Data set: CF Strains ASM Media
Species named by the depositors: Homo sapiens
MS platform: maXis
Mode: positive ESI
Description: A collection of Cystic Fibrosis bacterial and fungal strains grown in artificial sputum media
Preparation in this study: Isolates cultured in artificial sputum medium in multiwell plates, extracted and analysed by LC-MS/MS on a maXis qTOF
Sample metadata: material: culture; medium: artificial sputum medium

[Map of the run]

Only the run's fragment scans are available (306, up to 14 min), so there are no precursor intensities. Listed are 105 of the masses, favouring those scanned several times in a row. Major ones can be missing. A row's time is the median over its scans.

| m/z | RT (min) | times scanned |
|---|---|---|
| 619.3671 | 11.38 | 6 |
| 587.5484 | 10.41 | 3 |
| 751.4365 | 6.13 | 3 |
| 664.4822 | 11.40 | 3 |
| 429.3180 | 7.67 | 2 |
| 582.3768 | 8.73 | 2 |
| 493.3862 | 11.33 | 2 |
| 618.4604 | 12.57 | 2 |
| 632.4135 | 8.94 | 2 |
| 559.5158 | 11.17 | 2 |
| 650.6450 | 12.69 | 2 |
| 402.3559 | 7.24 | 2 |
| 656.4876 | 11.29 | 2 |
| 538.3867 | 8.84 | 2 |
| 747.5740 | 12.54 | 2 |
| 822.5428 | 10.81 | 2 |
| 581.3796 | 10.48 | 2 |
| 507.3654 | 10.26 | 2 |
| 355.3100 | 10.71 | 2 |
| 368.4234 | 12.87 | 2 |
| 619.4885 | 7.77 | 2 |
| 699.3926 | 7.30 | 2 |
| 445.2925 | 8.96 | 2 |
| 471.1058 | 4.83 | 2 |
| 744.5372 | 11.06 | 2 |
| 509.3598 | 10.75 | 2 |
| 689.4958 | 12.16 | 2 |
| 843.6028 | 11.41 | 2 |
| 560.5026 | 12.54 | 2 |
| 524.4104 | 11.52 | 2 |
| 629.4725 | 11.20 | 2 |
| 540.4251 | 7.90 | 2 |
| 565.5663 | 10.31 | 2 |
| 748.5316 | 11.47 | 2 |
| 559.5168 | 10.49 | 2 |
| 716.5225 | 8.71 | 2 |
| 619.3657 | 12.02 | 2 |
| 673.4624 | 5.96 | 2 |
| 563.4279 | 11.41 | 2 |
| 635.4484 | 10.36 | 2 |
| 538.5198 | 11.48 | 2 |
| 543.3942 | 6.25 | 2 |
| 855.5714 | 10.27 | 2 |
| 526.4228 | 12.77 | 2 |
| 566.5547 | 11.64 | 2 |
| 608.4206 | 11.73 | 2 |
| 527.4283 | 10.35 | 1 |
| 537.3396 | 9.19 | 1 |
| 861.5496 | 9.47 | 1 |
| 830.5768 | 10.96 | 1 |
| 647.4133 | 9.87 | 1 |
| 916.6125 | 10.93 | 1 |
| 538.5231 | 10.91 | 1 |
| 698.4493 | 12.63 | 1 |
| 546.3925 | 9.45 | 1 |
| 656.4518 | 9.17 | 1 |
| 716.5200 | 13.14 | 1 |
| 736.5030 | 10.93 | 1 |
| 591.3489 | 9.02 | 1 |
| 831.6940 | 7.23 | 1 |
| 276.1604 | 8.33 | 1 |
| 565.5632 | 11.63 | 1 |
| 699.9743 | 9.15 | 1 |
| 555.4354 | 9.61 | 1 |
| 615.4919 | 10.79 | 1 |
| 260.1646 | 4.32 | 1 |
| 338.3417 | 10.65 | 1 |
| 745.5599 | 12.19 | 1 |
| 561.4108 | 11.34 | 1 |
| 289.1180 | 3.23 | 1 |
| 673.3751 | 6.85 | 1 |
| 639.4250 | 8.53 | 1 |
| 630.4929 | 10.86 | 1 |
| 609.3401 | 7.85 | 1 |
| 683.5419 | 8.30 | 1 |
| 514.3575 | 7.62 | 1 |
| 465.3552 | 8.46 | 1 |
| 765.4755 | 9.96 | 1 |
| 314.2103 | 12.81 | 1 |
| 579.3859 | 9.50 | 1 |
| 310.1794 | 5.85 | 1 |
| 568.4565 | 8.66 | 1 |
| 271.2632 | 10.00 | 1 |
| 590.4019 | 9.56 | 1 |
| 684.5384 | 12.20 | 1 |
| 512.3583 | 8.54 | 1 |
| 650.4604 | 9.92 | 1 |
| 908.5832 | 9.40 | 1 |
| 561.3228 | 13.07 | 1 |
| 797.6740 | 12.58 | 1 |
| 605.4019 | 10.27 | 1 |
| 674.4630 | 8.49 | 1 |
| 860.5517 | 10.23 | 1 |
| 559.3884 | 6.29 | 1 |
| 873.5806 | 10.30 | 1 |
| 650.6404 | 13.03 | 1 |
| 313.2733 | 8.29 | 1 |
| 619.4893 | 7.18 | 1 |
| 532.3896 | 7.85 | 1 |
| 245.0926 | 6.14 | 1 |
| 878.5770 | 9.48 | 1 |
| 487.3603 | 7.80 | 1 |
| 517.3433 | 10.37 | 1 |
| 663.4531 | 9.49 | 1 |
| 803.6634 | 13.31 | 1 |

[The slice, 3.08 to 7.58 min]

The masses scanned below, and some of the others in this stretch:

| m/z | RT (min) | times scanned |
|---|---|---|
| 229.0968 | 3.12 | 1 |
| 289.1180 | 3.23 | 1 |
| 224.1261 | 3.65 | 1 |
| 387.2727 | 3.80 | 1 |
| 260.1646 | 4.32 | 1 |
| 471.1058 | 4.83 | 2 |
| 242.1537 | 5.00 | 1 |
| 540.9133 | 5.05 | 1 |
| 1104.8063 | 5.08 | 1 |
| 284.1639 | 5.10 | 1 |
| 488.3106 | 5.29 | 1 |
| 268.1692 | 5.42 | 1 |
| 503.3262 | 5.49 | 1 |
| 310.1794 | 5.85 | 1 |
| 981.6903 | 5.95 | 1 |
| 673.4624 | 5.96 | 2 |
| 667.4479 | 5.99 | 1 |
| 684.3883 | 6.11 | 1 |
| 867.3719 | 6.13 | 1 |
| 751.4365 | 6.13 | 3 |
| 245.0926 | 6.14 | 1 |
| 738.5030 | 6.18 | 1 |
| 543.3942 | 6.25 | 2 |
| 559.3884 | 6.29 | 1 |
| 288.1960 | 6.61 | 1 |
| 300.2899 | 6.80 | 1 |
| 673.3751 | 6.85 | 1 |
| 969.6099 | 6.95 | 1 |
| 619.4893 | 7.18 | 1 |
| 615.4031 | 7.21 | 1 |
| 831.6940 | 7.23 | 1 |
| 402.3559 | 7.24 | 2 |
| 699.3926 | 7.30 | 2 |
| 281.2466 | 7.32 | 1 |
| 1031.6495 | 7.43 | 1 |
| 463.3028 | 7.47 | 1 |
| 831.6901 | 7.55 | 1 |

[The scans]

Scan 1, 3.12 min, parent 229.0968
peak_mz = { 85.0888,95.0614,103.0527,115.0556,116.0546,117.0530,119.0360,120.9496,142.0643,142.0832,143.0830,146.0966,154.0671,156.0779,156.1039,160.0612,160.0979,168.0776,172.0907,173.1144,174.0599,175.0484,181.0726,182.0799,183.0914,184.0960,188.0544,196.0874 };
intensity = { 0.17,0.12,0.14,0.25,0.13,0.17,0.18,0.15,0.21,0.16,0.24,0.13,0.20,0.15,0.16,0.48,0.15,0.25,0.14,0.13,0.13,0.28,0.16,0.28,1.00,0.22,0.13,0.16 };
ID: Ion formula probably C13H13N2O2+. Some main peaks are unassigned, so the spectrum may be mixed.

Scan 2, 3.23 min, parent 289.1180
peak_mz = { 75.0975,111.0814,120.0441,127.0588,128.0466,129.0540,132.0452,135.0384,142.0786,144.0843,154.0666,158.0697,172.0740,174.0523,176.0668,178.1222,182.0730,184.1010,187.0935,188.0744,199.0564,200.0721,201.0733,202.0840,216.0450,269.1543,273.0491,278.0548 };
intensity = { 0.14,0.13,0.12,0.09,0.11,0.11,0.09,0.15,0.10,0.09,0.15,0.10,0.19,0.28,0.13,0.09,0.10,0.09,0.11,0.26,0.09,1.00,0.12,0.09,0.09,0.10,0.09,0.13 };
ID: C15H17N2O4+; most likely C15H16N2O4 as [M+H]+. No structure assigned.
Peak formulas, by exact mass: 200.0721: C12H10NO2+ (C3H7NO2 lost) | 132.0452: C8H6NO+ | 129.0540: C6H9O3+ | 120.0441: C7H6NO+ | 111.0814: C7H11O+

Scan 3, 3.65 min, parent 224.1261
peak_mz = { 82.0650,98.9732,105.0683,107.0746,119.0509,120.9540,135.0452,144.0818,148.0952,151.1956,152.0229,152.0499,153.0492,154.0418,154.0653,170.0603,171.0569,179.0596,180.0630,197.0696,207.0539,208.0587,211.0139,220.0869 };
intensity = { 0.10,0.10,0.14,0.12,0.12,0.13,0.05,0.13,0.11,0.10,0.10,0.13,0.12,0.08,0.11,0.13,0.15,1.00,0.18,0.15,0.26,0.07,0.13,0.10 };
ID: Low-mass fragments fit 82.0650 C5H8N+.

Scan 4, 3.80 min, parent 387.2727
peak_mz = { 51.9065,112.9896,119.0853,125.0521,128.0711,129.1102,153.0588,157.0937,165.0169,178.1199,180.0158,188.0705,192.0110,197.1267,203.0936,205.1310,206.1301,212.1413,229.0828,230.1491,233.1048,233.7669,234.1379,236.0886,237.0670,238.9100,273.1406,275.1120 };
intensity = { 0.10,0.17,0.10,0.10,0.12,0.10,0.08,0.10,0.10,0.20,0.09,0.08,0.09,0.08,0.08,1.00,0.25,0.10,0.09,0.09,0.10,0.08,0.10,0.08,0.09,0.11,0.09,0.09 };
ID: Composition C20H36N4NaO2+; not identified further. This scan alone may not settle the call.
Peak formulas, by exact mass: 212.1413: C13H19NNa+ | 205.1310: C10H18N2NaO+ | 197.1267: C8H18N2NaO2+ | 188.0705: C11H10NO2+ | 178.1199: C9H17NNaO+ | 157.0937: C5H14N2NaO2+ | 128.0711: C6H10NO2+ | 119.0853: C9H11+

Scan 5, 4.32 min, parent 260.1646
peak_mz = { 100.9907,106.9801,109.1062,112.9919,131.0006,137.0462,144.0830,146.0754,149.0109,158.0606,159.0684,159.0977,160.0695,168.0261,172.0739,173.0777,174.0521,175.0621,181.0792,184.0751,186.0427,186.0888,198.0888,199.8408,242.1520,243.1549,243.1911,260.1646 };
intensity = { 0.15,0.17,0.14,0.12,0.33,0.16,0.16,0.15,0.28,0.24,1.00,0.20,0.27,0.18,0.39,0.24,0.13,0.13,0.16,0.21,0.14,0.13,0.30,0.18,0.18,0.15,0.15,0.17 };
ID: C16H22NO2+; most likely C16H21NO2 as [M+H]+. No structure assigned. Some main peaks are unassigned, so the spectrum may be mixed.

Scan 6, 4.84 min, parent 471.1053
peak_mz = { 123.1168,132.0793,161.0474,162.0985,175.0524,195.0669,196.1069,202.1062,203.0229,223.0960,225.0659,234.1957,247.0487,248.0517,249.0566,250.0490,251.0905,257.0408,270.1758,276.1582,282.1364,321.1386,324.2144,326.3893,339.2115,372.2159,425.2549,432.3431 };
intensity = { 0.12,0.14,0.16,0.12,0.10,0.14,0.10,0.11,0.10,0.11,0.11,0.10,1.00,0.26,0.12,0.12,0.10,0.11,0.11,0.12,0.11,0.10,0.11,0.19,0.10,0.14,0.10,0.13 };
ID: Composition C26H16N4NaO4+; not identified further. This scan alone may not settle the call.

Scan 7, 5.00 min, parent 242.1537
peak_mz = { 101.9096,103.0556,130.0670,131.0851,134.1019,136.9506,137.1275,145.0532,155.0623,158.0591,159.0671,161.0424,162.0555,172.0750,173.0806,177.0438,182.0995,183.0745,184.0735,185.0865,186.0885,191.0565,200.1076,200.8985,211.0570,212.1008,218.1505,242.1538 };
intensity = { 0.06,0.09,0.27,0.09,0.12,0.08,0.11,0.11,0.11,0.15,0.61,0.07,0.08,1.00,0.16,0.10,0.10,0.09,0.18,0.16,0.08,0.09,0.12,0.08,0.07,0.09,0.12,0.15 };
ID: Composition C16H20NO+; not identified further. Likely class: Quinolines and derivatives.
Peak formulas, by exact mass: 242.1538: precursor | 200.1076: C13H14NO+ (C3H6 lost) | 172.0750: C11H10NO+ (C5H10 lost) | 158.0591: C10H8NO+ (C6H12 lost) | 131.0851: C10H11+ | 103.0556: C8H7+

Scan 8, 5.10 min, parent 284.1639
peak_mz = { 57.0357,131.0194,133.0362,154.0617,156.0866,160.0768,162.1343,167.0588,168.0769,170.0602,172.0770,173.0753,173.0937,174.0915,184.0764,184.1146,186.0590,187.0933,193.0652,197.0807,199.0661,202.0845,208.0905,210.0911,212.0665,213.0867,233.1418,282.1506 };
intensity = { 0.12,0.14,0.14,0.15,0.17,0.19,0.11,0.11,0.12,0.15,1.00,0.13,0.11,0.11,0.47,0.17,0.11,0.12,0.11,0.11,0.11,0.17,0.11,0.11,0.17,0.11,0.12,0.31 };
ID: Ranked ion formulas (unconfirmed): C18H22NO2+ 0.79. The first would be C18H21NO2 as [M+H]+. Assuming C18H22NO2+: peaks explained: 210.0911 C14H12NO+, 184.0764 C12H10NO+, 174.0915 C11H12NO+, 172.0770 C11H10NO+, 170.0602 C11H8NO+, 160.0768 C10H10NO+.

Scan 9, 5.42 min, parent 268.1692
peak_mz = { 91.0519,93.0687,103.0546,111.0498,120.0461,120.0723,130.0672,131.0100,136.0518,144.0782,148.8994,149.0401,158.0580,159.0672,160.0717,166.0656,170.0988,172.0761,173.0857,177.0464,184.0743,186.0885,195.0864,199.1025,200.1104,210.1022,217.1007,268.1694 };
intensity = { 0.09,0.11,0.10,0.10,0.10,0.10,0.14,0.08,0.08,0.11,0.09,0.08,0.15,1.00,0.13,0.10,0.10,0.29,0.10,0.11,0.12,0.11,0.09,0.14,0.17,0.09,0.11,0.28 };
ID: C18H22NO+; most likely C18H21NO as [M+H]+. No structure assigned.
Peak formulas, by exact mass: 268.1694: precursor | 172.0761: C11H10NO+ (C7H12 lost) | 166.0656: C12H8N+ | 103.0546: C8H7+ | 93.0687: C7H9+

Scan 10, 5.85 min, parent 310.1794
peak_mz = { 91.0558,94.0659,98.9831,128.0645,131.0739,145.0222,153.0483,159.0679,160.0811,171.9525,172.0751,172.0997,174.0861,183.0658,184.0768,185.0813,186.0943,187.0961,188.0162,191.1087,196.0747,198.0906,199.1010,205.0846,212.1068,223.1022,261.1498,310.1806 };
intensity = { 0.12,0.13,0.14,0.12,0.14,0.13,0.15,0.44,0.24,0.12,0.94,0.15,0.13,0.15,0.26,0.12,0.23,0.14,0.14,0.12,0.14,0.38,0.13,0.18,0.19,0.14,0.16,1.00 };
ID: Ion formula probably C20H24NO2+.

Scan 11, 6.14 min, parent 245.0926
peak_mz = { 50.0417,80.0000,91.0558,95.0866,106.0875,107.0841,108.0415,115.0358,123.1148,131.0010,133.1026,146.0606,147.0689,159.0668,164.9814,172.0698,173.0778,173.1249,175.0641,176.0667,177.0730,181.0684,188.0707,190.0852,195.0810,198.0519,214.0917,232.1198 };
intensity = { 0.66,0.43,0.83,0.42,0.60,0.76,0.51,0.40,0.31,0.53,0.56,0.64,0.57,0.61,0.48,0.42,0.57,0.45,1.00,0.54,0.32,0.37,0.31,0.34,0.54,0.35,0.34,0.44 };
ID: Ion formula probably C13H13N2O3+.

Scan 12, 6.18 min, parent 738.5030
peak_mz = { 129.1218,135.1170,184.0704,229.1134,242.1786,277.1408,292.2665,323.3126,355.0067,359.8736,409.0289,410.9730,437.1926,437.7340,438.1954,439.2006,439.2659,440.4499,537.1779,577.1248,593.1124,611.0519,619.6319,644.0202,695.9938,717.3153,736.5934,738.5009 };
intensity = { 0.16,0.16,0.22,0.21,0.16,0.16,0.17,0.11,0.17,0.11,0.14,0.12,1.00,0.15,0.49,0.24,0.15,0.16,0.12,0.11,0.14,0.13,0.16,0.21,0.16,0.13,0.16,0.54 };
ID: Ion formula probably C41H73NO8P+. This scan alone may not settle the call.

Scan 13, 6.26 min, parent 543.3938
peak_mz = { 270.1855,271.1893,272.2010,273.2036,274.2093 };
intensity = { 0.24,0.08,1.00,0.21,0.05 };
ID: Ion formula probably C36H51N2O2+.
Peak formulas, by exact mass: 272.2010: C18H26NO+ | 270.1855: C18H24NO+

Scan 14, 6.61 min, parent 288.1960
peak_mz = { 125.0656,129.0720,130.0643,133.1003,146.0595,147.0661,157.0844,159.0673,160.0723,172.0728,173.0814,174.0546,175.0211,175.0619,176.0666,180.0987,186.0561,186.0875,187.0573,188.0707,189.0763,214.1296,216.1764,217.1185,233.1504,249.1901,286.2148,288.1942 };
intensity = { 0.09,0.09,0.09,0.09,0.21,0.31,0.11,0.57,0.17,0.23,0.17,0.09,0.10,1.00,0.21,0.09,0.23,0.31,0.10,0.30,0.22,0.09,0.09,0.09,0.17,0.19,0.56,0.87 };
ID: Composition C18H26NO2+; not identified further.

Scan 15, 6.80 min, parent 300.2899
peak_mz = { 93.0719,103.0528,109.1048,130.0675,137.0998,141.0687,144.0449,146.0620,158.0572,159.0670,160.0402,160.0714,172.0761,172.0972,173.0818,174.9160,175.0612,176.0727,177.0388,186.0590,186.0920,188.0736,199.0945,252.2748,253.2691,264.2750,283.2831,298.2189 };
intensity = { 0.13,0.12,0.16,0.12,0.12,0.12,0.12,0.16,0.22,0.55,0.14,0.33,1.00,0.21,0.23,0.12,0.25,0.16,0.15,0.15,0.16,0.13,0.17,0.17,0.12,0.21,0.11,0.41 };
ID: Ion formula probably C18H38NO2+. Some main peaks are unassigned, so the spectrum may be mixed.

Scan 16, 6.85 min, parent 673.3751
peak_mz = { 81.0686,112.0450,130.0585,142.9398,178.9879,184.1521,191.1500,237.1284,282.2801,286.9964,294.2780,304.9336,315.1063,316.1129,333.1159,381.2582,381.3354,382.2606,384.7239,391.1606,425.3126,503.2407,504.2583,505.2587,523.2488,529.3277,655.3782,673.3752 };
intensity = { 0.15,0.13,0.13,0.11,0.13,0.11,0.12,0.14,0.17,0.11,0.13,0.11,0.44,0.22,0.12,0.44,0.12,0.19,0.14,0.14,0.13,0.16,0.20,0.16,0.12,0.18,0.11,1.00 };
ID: Composition C32H58NaO13+; not identified further. This scan alone may not settle the call.

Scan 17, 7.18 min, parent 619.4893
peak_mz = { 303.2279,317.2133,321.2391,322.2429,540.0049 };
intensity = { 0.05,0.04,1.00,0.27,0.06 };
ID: Ion formula probably C36H68NaO6+.
Peak formulas, by exact mass: 321.2391: C18H34NaO3+ | 317.2133: C20H29O3+ | 303.2279: C18H32NaO2+

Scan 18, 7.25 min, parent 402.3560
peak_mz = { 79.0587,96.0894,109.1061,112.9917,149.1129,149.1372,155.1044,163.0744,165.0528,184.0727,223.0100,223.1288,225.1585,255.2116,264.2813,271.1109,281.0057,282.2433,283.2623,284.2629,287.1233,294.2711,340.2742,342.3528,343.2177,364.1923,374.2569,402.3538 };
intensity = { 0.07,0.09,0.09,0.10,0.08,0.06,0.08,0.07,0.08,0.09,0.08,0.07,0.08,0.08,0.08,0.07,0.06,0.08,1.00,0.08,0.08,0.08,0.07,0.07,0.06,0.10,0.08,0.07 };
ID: Ion formula probably C23H48NO4+. This scan alone may not settle the call.
Peak formulas, by exact mass: 402.3538: precursor | 283.2623: C18H35O2+

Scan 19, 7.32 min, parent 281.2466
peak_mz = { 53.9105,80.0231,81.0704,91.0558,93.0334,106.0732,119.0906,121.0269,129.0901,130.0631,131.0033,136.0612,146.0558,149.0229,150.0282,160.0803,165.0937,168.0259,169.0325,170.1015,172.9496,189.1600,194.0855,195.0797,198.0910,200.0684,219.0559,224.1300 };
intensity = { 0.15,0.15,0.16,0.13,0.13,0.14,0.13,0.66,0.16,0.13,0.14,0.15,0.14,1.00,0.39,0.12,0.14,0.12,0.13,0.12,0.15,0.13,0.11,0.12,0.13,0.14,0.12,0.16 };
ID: Ion formula probably C18H33O2+. This spectrum alone may not be enough to confirm it. Some main peaks are unassigned, so the spectrum may be mixed.

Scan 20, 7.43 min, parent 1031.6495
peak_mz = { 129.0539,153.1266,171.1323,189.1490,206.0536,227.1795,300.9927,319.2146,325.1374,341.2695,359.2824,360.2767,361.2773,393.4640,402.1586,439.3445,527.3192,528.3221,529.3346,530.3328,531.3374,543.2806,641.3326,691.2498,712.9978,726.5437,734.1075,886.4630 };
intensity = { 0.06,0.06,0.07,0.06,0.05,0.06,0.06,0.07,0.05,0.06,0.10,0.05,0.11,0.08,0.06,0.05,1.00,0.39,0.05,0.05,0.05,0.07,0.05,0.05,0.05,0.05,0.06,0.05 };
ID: Ion formula probably C52H96NaO18+. This scan alone may not settle the call. Some main peaks are unassigned, so the spectrum may be mixed.

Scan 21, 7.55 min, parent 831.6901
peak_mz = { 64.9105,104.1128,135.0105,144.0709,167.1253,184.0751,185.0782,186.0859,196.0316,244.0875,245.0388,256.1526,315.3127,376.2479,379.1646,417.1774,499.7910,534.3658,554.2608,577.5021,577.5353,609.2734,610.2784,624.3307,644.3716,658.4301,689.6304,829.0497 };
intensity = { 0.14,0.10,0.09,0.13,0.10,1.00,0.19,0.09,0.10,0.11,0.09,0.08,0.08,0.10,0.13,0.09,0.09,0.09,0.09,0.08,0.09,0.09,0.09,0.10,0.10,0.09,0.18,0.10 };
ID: Ion formula probably C47H96N2O7P+.
Peak formulas, by exact mass: 376.2479: C22H34NO4+ | 256.1526: C13H22NO4+ | 184.0751: C12H10NO+

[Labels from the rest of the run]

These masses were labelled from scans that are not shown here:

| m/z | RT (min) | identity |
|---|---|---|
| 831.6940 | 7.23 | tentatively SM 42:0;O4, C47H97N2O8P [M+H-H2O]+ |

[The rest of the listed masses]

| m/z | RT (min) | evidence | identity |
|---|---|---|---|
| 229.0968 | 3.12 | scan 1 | tentatively C13H13N2O2+ (the spectrum may be mixed) |
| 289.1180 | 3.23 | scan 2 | probably C15H16N2O4 [M+H]+ |
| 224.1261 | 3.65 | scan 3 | unassigned |
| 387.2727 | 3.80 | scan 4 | probably C20H36N4NaO2+ |
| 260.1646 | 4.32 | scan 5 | probably C16H21NO2 [M+H]+ (the spectrum may be mixed) |
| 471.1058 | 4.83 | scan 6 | probably C26H16N4NaO4+ |
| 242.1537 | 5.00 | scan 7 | C16H20NO+ |
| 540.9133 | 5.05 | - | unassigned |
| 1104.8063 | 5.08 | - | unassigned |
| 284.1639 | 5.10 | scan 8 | unassigned |
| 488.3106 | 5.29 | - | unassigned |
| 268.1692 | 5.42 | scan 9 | probably C18H21NO [M+H]+ |
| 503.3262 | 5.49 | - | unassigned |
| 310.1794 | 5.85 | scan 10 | tentatively C20H24NO2+ |
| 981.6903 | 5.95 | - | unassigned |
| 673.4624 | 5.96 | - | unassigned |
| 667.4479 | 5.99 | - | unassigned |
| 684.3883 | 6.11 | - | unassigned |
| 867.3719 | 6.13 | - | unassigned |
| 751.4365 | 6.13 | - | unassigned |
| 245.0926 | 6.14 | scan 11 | tentatively C13H13N2O3+ |
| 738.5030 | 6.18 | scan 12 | tentatively C41H73NO8P+ |
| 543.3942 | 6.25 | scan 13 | tentatively C36H51N2O2+ |
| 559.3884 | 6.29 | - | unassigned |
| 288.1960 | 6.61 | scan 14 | probably C18H26NO2+ |
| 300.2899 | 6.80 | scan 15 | tentatively C18H38NO2+ (the spectrum may be mixed) |
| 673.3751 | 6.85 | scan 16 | probably C32H58NaO13+ |
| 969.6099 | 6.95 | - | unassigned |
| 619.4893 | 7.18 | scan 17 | tentatively C36H68NaO6+ |
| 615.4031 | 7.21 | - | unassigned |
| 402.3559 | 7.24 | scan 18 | tentatively C23H48NO4+ |
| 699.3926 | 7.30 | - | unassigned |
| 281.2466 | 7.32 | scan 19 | tentatively C18H33O2+ (the spectrum may be mixed) |
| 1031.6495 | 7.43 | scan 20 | tentatively C52H96NaO18+ (the spectrum may be mixed) |
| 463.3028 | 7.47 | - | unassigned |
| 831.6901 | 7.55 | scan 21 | tentatively C47H96N2O7P+ |